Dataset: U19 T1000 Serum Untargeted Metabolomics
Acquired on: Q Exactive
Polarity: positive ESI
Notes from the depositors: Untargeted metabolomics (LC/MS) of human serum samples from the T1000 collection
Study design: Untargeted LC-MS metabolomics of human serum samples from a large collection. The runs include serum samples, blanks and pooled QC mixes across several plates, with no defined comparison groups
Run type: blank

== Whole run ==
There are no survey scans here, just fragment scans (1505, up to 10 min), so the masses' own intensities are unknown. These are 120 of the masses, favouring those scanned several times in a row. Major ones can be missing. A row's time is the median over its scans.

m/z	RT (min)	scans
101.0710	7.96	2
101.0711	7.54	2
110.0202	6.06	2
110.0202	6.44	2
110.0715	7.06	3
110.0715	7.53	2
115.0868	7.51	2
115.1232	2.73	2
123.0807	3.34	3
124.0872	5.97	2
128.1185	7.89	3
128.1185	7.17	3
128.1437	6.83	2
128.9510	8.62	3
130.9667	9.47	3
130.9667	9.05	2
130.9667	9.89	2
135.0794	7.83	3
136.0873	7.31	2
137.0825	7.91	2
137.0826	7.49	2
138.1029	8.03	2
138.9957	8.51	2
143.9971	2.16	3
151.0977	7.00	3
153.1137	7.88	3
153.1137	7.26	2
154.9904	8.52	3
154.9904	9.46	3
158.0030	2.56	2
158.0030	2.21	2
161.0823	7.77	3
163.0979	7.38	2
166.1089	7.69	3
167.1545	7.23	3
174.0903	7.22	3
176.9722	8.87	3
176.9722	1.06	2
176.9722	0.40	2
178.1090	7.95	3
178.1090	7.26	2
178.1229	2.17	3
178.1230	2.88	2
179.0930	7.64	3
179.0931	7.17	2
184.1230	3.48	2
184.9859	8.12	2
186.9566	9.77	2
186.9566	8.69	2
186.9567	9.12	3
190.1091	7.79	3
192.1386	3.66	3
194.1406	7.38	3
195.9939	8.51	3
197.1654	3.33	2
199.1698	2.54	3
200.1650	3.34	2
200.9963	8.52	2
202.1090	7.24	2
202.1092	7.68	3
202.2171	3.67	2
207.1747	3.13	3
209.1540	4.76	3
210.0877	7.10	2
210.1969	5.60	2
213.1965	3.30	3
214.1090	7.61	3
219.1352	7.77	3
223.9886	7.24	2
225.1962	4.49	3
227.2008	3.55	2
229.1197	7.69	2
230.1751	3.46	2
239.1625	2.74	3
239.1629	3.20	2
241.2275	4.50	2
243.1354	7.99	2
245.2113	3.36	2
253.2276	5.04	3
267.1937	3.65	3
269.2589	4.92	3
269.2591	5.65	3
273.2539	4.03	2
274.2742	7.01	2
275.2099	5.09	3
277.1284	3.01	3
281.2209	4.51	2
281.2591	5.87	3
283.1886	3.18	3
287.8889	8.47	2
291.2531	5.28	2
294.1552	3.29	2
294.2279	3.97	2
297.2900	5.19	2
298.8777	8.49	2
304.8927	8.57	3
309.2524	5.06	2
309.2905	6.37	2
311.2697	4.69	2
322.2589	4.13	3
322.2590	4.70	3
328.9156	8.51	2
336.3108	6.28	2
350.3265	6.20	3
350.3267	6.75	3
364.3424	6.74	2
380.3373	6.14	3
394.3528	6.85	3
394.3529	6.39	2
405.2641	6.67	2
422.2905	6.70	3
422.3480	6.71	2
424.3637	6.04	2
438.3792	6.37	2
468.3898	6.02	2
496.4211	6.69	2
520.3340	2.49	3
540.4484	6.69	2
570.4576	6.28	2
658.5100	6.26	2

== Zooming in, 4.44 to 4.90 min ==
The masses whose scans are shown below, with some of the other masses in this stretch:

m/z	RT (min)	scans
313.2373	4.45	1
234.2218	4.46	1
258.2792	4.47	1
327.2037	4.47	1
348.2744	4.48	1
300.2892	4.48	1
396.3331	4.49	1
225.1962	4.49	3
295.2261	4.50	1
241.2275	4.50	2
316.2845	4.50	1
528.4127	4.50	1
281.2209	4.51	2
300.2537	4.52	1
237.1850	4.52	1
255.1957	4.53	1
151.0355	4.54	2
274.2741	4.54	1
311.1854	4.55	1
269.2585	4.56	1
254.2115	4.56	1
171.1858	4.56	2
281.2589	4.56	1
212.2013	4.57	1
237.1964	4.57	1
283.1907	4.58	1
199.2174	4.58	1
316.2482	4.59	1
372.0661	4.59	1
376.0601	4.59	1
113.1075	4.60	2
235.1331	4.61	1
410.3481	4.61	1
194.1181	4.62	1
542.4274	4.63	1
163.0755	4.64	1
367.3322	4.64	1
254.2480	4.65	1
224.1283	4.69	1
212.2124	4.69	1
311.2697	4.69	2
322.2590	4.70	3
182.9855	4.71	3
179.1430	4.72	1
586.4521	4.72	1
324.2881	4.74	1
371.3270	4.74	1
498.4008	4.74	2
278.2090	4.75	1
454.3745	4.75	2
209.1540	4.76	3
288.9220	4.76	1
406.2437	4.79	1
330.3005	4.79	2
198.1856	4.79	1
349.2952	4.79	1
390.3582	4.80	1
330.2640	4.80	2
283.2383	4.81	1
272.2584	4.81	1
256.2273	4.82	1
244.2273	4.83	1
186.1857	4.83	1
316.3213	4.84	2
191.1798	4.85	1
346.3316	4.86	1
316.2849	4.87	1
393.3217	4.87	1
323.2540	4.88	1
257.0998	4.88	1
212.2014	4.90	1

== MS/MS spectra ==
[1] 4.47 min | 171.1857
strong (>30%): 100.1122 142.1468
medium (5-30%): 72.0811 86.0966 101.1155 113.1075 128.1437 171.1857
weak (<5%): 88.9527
C10H23N2+; most likely C10H22N2 as [M+H]+. No structure assigned.
Fragment ions: 72.0811 = C4H10N+ loss of C6H13N; 86.0966 = C5H12N+ loss of C5H11N; 100.1122 = C6H14N+ loss of C4H9N; 113.1075 = C6H13N2+ loss of C4H10; 128.1437 = C8H18N+ loss of C2H5N; 171.1857 = C10H23N2+ (precursor)
Chance of each structure for C10H22N2 [M+H]+: N,N,N',N'-tetraethylethene-1,2-diamine, CCN(C=CN(CC)CC)CC (0.17); none of these (0.83)

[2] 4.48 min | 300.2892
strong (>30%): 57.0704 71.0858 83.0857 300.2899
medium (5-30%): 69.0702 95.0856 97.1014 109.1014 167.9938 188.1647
Ion formula C18H38NO2+; adduct and structure open.
Fragment ions: 57.0704 = C4H9+; 69.0702 = C5H9+; 71.0858 = C5H11+; 83.0857 = C6H11+; 95.0856 = C7H11+; 97.1014 = C7H13+; 109.1014 = C8H13+; 188.1647 = C10H22NO2+; 300.2899 = C18H38NO2+ (precursor)

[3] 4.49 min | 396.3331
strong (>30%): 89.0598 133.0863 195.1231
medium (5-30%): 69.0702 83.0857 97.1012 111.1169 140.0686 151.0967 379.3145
C20H46NO6+; most likely C20H42O6 as [M+NH4]+. No structure assigned.
Fragment ions: 69.0702 = C5H9+; 83.0857 = C6H11+; 89.0598 = C4H9O2+; 97.1012 = C7H13+; 111.1169 = C8H15+; 133.0863 = C6H13O3+; 151.0967 = C6H15O4+; 195.1231 = C8H19O5+
Chance of each structure for C20H42O6 [M+NH4]+: OCCCCCCCCCCCCOCCOCCOCCOCCO (0.11); CCCCCCCCCCCC(O)OCCOCCOCCOCCO (in silico) (0.03); none of these (0.86)

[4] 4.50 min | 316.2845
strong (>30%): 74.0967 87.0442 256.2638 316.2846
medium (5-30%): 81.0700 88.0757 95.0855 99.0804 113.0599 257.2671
Best ion formula, uncertain: C18H38NO3+.
Fragment ions: 74.0967 = C4H12N+; 81.0700 = C6H9+; 87.0442 = C4H7O2+; 88.0757 = C4H10NO+; 95.0855 = C7H11+; 99.0804 = C6H11O+; 113.0599 = C6H9O2+; 256.2638 = C16H34NO+ loss of C2H4O2; 316.2846 = C18H38NO3+ (precursor)

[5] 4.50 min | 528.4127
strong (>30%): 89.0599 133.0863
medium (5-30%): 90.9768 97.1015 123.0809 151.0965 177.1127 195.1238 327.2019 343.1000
C26H58NO9+; most likely C26H54O9 as [M+NH4]+. No structure assigned.
Fragment ions: 89.0599 = C4H9O2+; 97.1015 = C7H13+; 123.0809 = C8H11O+; 133.0863 = C6H13O3+; 151.0965 = C6H15O4+; 177.1127 = C8H17O4+; 195.1238 = C8H19O5+; 327.2019 = C14H31O8+
Chance of each structure for C26H54O9 [M+NH4]+: CCCCCCCCCCC(O)COCCOCCOCCOCCOCCOCCOCCO (0.15); OCCCCCCCCCCCCOCCOCCOCCOCCOCCOCCOCCO (in silico) (0.05); CCCCCCCCCCCC(O)OCCOCCOCCOCCOCCOCCOCCO (in silico) (0.03); none of these (0.77)

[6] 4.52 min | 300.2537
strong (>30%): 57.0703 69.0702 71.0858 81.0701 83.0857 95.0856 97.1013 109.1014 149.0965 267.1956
C17H34NO3+; most likely C17H30O3 as [M+NH4]+. No structure assigned.
Fragment ions: 57.0703 = C4H9+; 69.0702 = C5H9+; 71.0858 = C5H11+; 81.0701 = C6H9+; 83.0857 = C6H11+; 95.0856 = C7H11+; 97.1013 = C7H13+; 109.1014 = C8H13+; 149.0965 = C10H13O+

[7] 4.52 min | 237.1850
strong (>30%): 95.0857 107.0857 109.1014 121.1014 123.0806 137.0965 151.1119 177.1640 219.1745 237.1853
Neutral losses: H2O to 219.1745, C2H4O2 to 177.1640. Low-mass fragments fit 151.1119 C10H15O+, 137.0965 C9H13O+, 123.0806 C8H11O+, 121.1014 C9H13+, 109.1014 C8H13+, 107.0857 C8H11+, 95.0857 C7H11+. Formula: undetermined. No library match.

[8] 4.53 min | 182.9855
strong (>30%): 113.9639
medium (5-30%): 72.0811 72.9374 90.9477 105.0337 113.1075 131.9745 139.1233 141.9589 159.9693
Reads as inorganic or metal-containing ion.

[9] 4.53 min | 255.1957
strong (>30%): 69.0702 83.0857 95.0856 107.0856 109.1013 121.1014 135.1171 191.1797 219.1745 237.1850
C15H27O3+; most likely C15H26O3 as [M+H]+. No structure assigned.
Fragment ions: 69.0702 = C5H9+; 83.0857 = C6H11+; 95.0856 = C7H11+; 107.0856 = C8H11+; 109.1013 = C8H13+; 121.1014 = C9H13+; 135.1171 = C10H15+; 191.1797 = C14H23+ loss of CH2O2 + H2O; 219.1745 = C15H23O+ loss of 2 H2O; 237.1850 = C15H25O2+ loss of H2O

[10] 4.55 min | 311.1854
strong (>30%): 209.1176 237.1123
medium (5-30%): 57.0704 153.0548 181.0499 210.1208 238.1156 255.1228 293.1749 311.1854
C17H27O5+; most likely C17H26O5 as [M+H]+. No structure assigned.
Fragment ions: 57.0704 = C4H9+; 153.0548 = C8H9O3+; 181.0499 = C9H9O4+; 209.1176 = C12H17O3+; 237.1123 = C13H17O4+ loss of C4H10O; 255.1228 = C13H19O5+ loss of C4H8; 293.1749 = C17H25O4+ loss of H2O; 311.1854 = C17H27O5+ (precursor)

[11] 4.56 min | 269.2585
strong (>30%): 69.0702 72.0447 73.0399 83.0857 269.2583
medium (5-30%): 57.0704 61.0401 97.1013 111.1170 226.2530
C16H33N2O+; most likely C16H32N2O as [M+H]+. No structure assigned.
Fragment ions: 57.0704 = C4H9+; 69.0702 = C5H9+; 72.0447 = C3H6NO+; 73.0399 = C2H5N2O+; 83.0857 = C6H11+; 97.1013 = C7H13+; 111.1170 = C8H15+; 226.2530 = C15H32N+ loss of HNCO; 269.2583 = C16H33N2O+ (precursor)

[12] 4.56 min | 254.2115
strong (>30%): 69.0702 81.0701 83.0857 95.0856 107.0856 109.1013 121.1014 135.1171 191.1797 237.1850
Ion formula C15H28NO2+; adduct and structure open.
Fragment ions: 69.0702 = C5H9+; 81.0701 = C6H9+; 83.0857 = C6H11+; 95.0856 = C7H11+; 107.0856 = C8H11+; 109.1013 = C8H13+; 121.1014 = C9H13+; 135.1171 = C10H15+; 191.1797 = C14H23+ loss of CH5NO2; 237.1850 = C15H25O2+ loss of NH3

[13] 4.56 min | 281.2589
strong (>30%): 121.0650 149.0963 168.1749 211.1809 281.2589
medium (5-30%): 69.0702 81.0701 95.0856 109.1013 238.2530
Neutral losses: HNCO to 238.2530. Ranked ion formulas (unconfirmed): C17H33N2O+ 0.51. If C17H33N2O+: fragments: 238.2530 C16H32N+, 211.1809 C12H23N2O+, 168.1749 C11H22N+, 149.0963 C10H13O+, 121.0650 C8H9O+, 109.1013 C8H13+, 95.0856 C7H11+, 81.0701 C6H9+, 69.0702 C5H9+. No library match.

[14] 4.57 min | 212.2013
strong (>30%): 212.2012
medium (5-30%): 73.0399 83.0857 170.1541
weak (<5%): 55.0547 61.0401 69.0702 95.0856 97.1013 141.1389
C13H26NO+; most likely C13H25NO as [M+H]+. No structure assigned.
Fragment ions: 55.0547 = C4H7+; 69.0702 = C5H9+; 83.0857 = C6H11+; 95.0856 = C7H11+; 97.1013 = C7H13+; 170.1541 = C10H20NO+ loss of C3H6; 212.2012 = C13H26NO+ (precursor)

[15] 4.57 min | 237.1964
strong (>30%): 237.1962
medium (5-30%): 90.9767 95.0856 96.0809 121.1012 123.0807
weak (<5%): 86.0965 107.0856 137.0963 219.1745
C14H25N2O+; most likely C14H24N2O as [M+H]+. No structure assigned.
Fragment ions: 86.0965 = C5H12N+; 95.0856 = C7H11+; 96.0809 = C6H10N+; 107.0856 = C8H11+; 121.1012 = C9H13+; 123.0807 = C8H11O+; 137.0963 = C9H13O+; 237.1962 = C14H25N2O+ (precursor)

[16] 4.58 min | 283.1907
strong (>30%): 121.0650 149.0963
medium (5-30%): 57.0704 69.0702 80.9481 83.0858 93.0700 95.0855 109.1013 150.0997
C16H27O4+; most likely C16H26O4 as [M+H]+. No structure assigned.
Fragment ions: 57.0704 = C4H9+; 69.0702 = C5H9+; 83.0858 = C6H11+; 93.0700 = C7H9+; 95.0855 = C7H11+; 109.1013 = C8H13+; 121.0650 = C8H9O+; 149.0963 = C10H13O+

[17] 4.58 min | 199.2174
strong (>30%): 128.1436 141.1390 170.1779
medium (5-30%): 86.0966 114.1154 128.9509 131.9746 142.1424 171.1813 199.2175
Low-mass fragments fit 141.1390 C8H17N2+, 128.1436 C8H18N+, 86.0966 C5H12N+. Ranked ion formulas (unconfirmed): C12H27N2+ 0.48. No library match.

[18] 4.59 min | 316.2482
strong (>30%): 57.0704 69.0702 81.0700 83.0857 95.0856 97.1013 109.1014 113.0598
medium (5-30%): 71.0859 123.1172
Ion formula C17H34NO4+; adduct and structure open.
Fragment ions: 57.0704 = C4H9+; 69.0702 = C5H9+; 71.0859 = C5H11+; 81.0700 = C6H9+; 83.0857 = C6H11+; 95.0856 = C7H11+; 97.1013 = C7H13+; 109.1014 = C8H13+; 113.0598 = C6H9O2+; 123.1172 = C9H15+

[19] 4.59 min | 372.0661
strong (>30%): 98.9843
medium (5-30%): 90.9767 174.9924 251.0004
Reads as inorganic or metal-containing ion.

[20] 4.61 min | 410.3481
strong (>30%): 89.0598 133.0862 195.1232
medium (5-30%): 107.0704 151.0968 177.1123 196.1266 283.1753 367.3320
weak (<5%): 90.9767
C21H48NO6+; most likely C21H44O6 as [M+NH4]+. No structure assigned.
Fragment ions: 107.0704 = C4H11O3+; 151.0968 = C6H15O4+; 195.1232 = C8H19O5+

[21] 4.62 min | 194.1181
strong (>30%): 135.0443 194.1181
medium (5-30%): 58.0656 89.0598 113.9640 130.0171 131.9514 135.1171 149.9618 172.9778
Best ion formula, uncertain: C11H16NO2+.
Fragment ions: 58.0656 = C3H8N+; 135.0443 = C8H7O2+ loss of C3H9N; 135.1171 = C10H15+ loss of CHNO2; 194.1181 = C11H16NO2+ (precursor)
Chance of each structure: (3-carboxyphenyl)methyl-trimethylazanium, C[N+](C)(C)Cc1cccc(C(=O)O)c1 as [M]+ (0.34); (4-carboxyphenyl)methyl-trimethylazanium, C[N+](C)(C)Cc1ccc(C(=O)O)cc1 as [M]+ (0.12); 1,3-Benzodioxolylbutanamine, CCC(N)Cc1ccc2c(c1)OCO2 as [M+H]+ (0.05); none of these (0.49)

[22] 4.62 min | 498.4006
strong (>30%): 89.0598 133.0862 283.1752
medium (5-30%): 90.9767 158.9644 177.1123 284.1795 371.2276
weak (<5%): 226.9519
Best ion formula, uncertain: C25H56NO8+.
Fragment ions: 89.0598 = C4H9O2+; 133.0862 = C6H13O3+; 177.1123 = C8H17O4+; 283.1752 = C12H27O7+
Chance of each structure for C25H52O8 [M+NH4]+: OCCCCCCCCCCCCCOCCOCCOCCOCCOCCOCCO (in silico) (0.09); CCCCCCCCCCCC(O)COCCOCCOCCOCCOCCOCCO (in silico) (0.03); none of these (0.88)

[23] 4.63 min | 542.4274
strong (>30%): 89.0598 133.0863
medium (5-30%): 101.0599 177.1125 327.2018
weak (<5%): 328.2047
C27H60NO9+; most likely C27H56O9 as [M+NH4]+. No structure assigned.
Fragment ions: 89.0598 = C4H9O2+; 101.0599 = C5H9O2+; 133.0863 = C6H13O3+; 177.1125 = C8H17O4+; 327.2018 = C14H31O8+
Chance of each structure for C27H56O9 [M+NH4]+: CCCCCCCCCCCOCCOCCOCCOCCOCCOCCOCCOCCO (0.18); CCCCCCCCCC(C)OCCOCCOCCOCCOCCOCCOCCOCCO (in silico) (0.10); CCCCCCCCC(CC)OCCOCCOCCOCCOCCOCCOCCOCCO (in silico) (0.04); none of these (0.68)

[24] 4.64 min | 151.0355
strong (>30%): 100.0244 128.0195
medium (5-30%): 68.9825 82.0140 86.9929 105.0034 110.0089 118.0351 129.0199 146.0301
Probably not a sample metabolite as such: magnesium adduct ion, MgC5H7N2O2+.

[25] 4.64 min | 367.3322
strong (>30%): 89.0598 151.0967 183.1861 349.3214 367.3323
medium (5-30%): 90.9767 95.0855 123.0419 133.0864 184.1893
C22H43N2O2+; most likely C22H42N2O2 as [M+H]+. No structure assigned.
Fragment ions: 95.0855 = C7H11+; 183.1861 = C11H23N2+; 349.3214 = C22H41N2O+ loss of H2O; 367.3323 = C22H43N2O2+ (precursor)
Chance of each structure for C22H42N2O2 [M+H]+: 1,13-diazacyclotetracosane-2,14-dione, O=C1CCCCCCCCCCNC(=O)CCCCCCCCCCN1 (0.49); none of these (0.51)

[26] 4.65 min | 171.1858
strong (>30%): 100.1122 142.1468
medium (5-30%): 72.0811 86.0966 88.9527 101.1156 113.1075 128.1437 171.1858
C10H23N2+; most likely C10H22N2 as [M+H]+. No structure assigned.
Fragment ions: 72.0811 = C4H10N+ loss of C6H13N; 86.0966 = C5H12N+ loss of C5H11N; 100.1122 = C6H14N+ loss of C4H9N; 113.1075 = C6H13N2+ loss of C4H10; 128.1437 = C8H18N+ loss of C2H5N; 171.1858 = C10H23N2+ (precursor)
Chance of each structure for C10H22N2 [M+H]+: N,N,N',N'-tetraethylethene-1,2-diamine, CCN(C=CN(CC)CC)CC (0.17); none of these (0.83)

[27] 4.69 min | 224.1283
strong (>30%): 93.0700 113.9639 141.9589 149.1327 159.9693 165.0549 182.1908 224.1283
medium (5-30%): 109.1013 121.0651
Ion formula C12H18NO3+; adduct and structure open.

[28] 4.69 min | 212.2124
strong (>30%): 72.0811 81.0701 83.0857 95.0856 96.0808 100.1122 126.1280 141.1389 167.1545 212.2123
Best ion formula, uncertain: C12H26N3+.
Fragment ions: 72.0811 = C4H10N+; 81.0701 = C6H9+; 83.0857 = C6H11+; 95.0856 = C7H11+; 96.0808 = C6H10N+; 100.1122 = C6H14N+; 126.1280 = C8H16N+ loss of C4H10N2; 141.1389 = C8H17N2+ loss of C4H9N; 167.1545 = C10H19N2+ loss of C2H7N; 212.2123 = C12H26N3+ (precursor)

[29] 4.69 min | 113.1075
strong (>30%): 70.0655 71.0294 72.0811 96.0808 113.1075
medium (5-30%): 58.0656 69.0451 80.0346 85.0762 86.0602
Ion formula C6H13N2+; adduct and structure open.
Fragment ions: 58.0656 = C3H8N+ loss of C3H5N; 69.0451 = C3H5N2+ loss of C3H8; 70.0655 = C4H8N+ loss of C2H5N; 72.0811 = C4H10N+ loss of C2H3N; 85.0762 = C4H9N2+ loss of C2H4; 96.0808 = C6H10N+ loss of NH3; 113.1075 = C6H13N2+ (precursor)

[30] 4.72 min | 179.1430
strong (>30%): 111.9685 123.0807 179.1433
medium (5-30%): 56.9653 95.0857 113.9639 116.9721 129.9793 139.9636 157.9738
Best ion formula, uncertain: C12H19O+. This spectrum alone may not be enough to confirm it.

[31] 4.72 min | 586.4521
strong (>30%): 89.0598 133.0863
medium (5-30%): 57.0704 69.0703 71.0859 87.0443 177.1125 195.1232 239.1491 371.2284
C29H64NO10+; most likely C29H60O10 as [M+NH4]+. No structure assigned.
Fragment ions: 57.0704 = C4H9+; 69.0703 = C5H9+; 71.0859 = C5H11+; 87.0443 = C4H7O2+; 89.0598 = C4H9O2+; 133.0863 = C6H13O3+; 177.1125 = C8H17O4+; 195.1232 = C8H19O5+; 239.1491 = C10H23O6+; 371.2284 = C16H35O9+

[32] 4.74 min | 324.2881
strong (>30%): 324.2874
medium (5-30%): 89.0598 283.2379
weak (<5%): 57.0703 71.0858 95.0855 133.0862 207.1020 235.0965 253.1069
Best ion formula, uncertain: C18H39NNaO2+. Another ion of the same compound would help confirm this.
Fragment ions: 57.0703 = C4H9+; 71.0858 = C5H11+; 95.0855 = C7H11+; 324.2874 = C18H39NNaO2+ (precursor)

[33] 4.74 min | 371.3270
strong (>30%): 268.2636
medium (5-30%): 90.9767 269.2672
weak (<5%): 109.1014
[M]+ of C21H43N2O3. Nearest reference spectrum Myristamidopropyl betaine, C(CCCCCCCCCC)CCC(=O)NCCC[N+](C)(C)CC(=O)O; the fit is partial, so an isomer is as likely. Chain isomers are possible.
Fragment ions: 109.1014 = C8H13+; 268.2636 = C17H34NO+

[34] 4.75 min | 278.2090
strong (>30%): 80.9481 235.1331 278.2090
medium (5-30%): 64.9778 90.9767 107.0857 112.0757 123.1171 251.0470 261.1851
Ion formula C15H29NNaO2+; adduct and structure open. Another ion of the same compound would help confirm this.

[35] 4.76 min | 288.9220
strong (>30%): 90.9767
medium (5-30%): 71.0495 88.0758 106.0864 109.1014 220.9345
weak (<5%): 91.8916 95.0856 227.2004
Reads as inorganic or metal-containing ion.

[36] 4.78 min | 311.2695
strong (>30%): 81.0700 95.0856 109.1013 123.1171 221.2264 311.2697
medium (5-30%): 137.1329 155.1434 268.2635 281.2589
Ion formula C18H35N2O2+; adduct and structure open.
Fragment ions: 81.0700 = C6H9+; 95.0856 = C7H11+; 109.1013 = C8H13+; 123.1171 = C9H15+; 137.1329 = C10H17+; 155.1434 = C10H19O+; 221.2264 = C16H29+ loss of C2H6N2O2; 268.2635 = C17H34NO+ loss of HNCO; 281.2589 = C17H33N2O+ loss of CH2O; 311.2697 = C18H35N2O2+ (precursor)

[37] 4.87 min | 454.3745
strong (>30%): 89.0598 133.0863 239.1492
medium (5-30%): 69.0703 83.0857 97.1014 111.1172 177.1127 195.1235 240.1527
[M+NH4]+ of C23H48O7; a weak lead is CCCCCCCCCCCOCCOCCOCCOCCOCCOCCO or something close to it.
Fragment ions: 69.0703 = C5H9+; 83.0857 = C6H11+; 89.0598 = C4H9O2+; 97.1014 = C7H13+; 111.1172 = C8H15+; 133.0863 = C6H13O3+; 177.1127 = C8H17O4+; 195.1235 = C8H19O5+; 239.1492 = C10H23O6+

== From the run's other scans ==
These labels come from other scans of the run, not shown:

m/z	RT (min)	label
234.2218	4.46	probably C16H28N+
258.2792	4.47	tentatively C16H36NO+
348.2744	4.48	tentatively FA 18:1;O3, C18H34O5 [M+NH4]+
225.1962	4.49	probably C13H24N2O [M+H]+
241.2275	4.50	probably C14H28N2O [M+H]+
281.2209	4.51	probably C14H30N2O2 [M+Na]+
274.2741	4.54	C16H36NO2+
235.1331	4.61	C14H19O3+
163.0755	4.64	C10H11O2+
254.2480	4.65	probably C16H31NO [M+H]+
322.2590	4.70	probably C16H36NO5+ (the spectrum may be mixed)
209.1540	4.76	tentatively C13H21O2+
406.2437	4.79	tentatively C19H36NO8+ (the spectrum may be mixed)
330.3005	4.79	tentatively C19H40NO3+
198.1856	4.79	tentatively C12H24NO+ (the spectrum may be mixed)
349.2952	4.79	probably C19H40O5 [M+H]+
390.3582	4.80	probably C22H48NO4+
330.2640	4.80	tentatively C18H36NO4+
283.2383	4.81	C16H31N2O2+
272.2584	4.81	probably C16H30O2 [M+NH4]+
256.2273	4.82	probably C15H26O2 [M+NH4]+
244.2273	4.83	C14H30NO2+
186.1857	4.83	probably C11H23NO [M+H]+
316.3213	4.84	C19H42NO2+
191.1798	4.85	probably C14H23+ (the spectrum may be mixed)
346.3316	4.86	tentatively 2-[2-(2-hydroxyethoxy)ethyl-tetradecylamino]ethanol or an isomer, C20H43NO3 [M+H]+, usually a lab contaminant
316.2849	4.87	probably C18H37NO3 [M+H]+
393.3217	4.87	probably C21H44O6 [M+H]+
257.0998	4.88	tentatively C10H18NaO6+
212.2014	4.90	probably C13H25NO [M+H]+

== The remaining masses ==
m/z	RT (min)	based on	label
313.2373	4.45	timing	probably [M+H-H2O]+ of the molecule that gives 348.2744 (tentatively FA 18:1;O3)
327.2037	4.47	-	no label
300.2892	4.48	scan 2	C18H38NO2+
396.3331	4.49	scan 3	probably C20H42O6 [M+NH4]+, in a PEG-type series, so probably a contaminant
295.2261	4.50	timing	probably [M+H-2H2O]+ of the molecule that gives 348.2744 (tentatively FA 18:1;O3)
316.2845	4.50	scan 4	tentatively C18H38NO3+
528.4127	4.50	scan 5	probably C26H54O9 [M+NH4]+, in a PEG-type series, so probably a contaminant
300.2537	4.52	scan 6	probably C17H30O3 [M+NH4]+
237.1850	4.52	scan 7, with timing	probably [M+H-H2O]+ of the molecule that gives 255.1957 (C15H26O3)
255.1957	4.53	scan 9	probably C15H26O3 [M+H]+
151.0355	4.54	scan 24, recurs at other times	probably a magnesium adduct ion (perhaps background, or a peak's tail)
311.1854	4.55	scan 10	probably C17H26O5 [M+H]+
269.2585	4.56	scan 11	probably C16H32N2O [M+H]+
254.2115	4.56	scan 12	C15H28NO2+
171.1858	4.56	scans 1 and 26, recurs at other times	probably C10H22N2 [M+H]+ (perhaps background, or a peak's tail)
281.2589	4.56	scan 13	no label
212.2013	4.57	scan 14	probably C13H25NO [M+H]+
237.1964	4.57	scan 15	probably C14H24N2O [M+H]+
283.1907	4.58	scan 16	probably C16H26O4 [M+H]+
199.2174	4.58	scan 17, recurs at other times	no label (perhaps background, or a peak's tail)
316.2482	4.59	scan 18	C17H34NO4+
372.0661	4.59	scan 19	probably an inorganic or metal-containing ion
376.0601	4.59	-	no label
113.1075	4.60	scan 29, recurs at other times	C6H13N2+ (perhaps background, or a peak's tail)
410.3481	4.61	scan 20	probably C21H44O6 [M+NH4]+, in a PEG-type series, so probably a contaminant
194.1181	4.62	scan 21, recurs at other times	tentatively C11H16NO2+ (perhaps background, or a peak's tail)
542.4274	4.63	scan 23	probably C27H56O9 [M+NH4]+, in a PEG-type series, so probably a contaminant
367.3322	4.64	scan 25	probably C22H42N2O2 [M+H]+
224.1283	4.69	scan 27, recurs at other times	probably C12H18NO3+ (perhaps background, or a peak's tail)
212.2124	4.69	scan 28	tentatively C12H26N3+
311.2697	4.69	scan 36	C18H35N2O2+
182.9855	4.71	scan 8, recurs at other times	probably an inorganic or metal-containing ion (perhaps background, or a peak's tail)
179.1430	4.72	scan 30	tentatively C12H19O+
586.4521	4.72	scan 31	probably C29H60O10 [M+NH4]+, in a PEG-type series, so probably a contaminant
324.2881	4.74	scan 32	tentatively C18H39NNaO2+
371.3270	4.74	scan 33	tentatively Myristamidopropyl betaine or an isomer, C21H43N2O3 [M]+, usually a lab contaminant
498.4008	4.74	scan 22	tentatively C25H56NO8+, in a PEG-type series, so probably a contaminant
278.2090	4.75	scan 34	probably C15H29NNaO2+
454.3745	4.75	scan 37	tentatively CCCCCCCCCCCOCCOCCOCCOCCOCCOCCO or an isomer, C23H48O7 [M+NH4]+, usually a lab contaminant
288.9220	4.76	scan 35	probably an inorganic or metal-containing ion
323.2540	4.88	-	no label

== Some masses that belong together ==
- At 4.48 min, 3 masses probably come from one molecule, tentatively FA 18:1;O3 (C18H34O5): 348.2744 [M+NH4]+, 313.2373 [M+H-H2O]+ and 295.2261 [M+H-2H2O]+.
- At 4.53 min, 2 masses probably come from one molecule, C15H26O3: 255.1957 [M+H]+ and 237.1850 [M+H-H2O]+.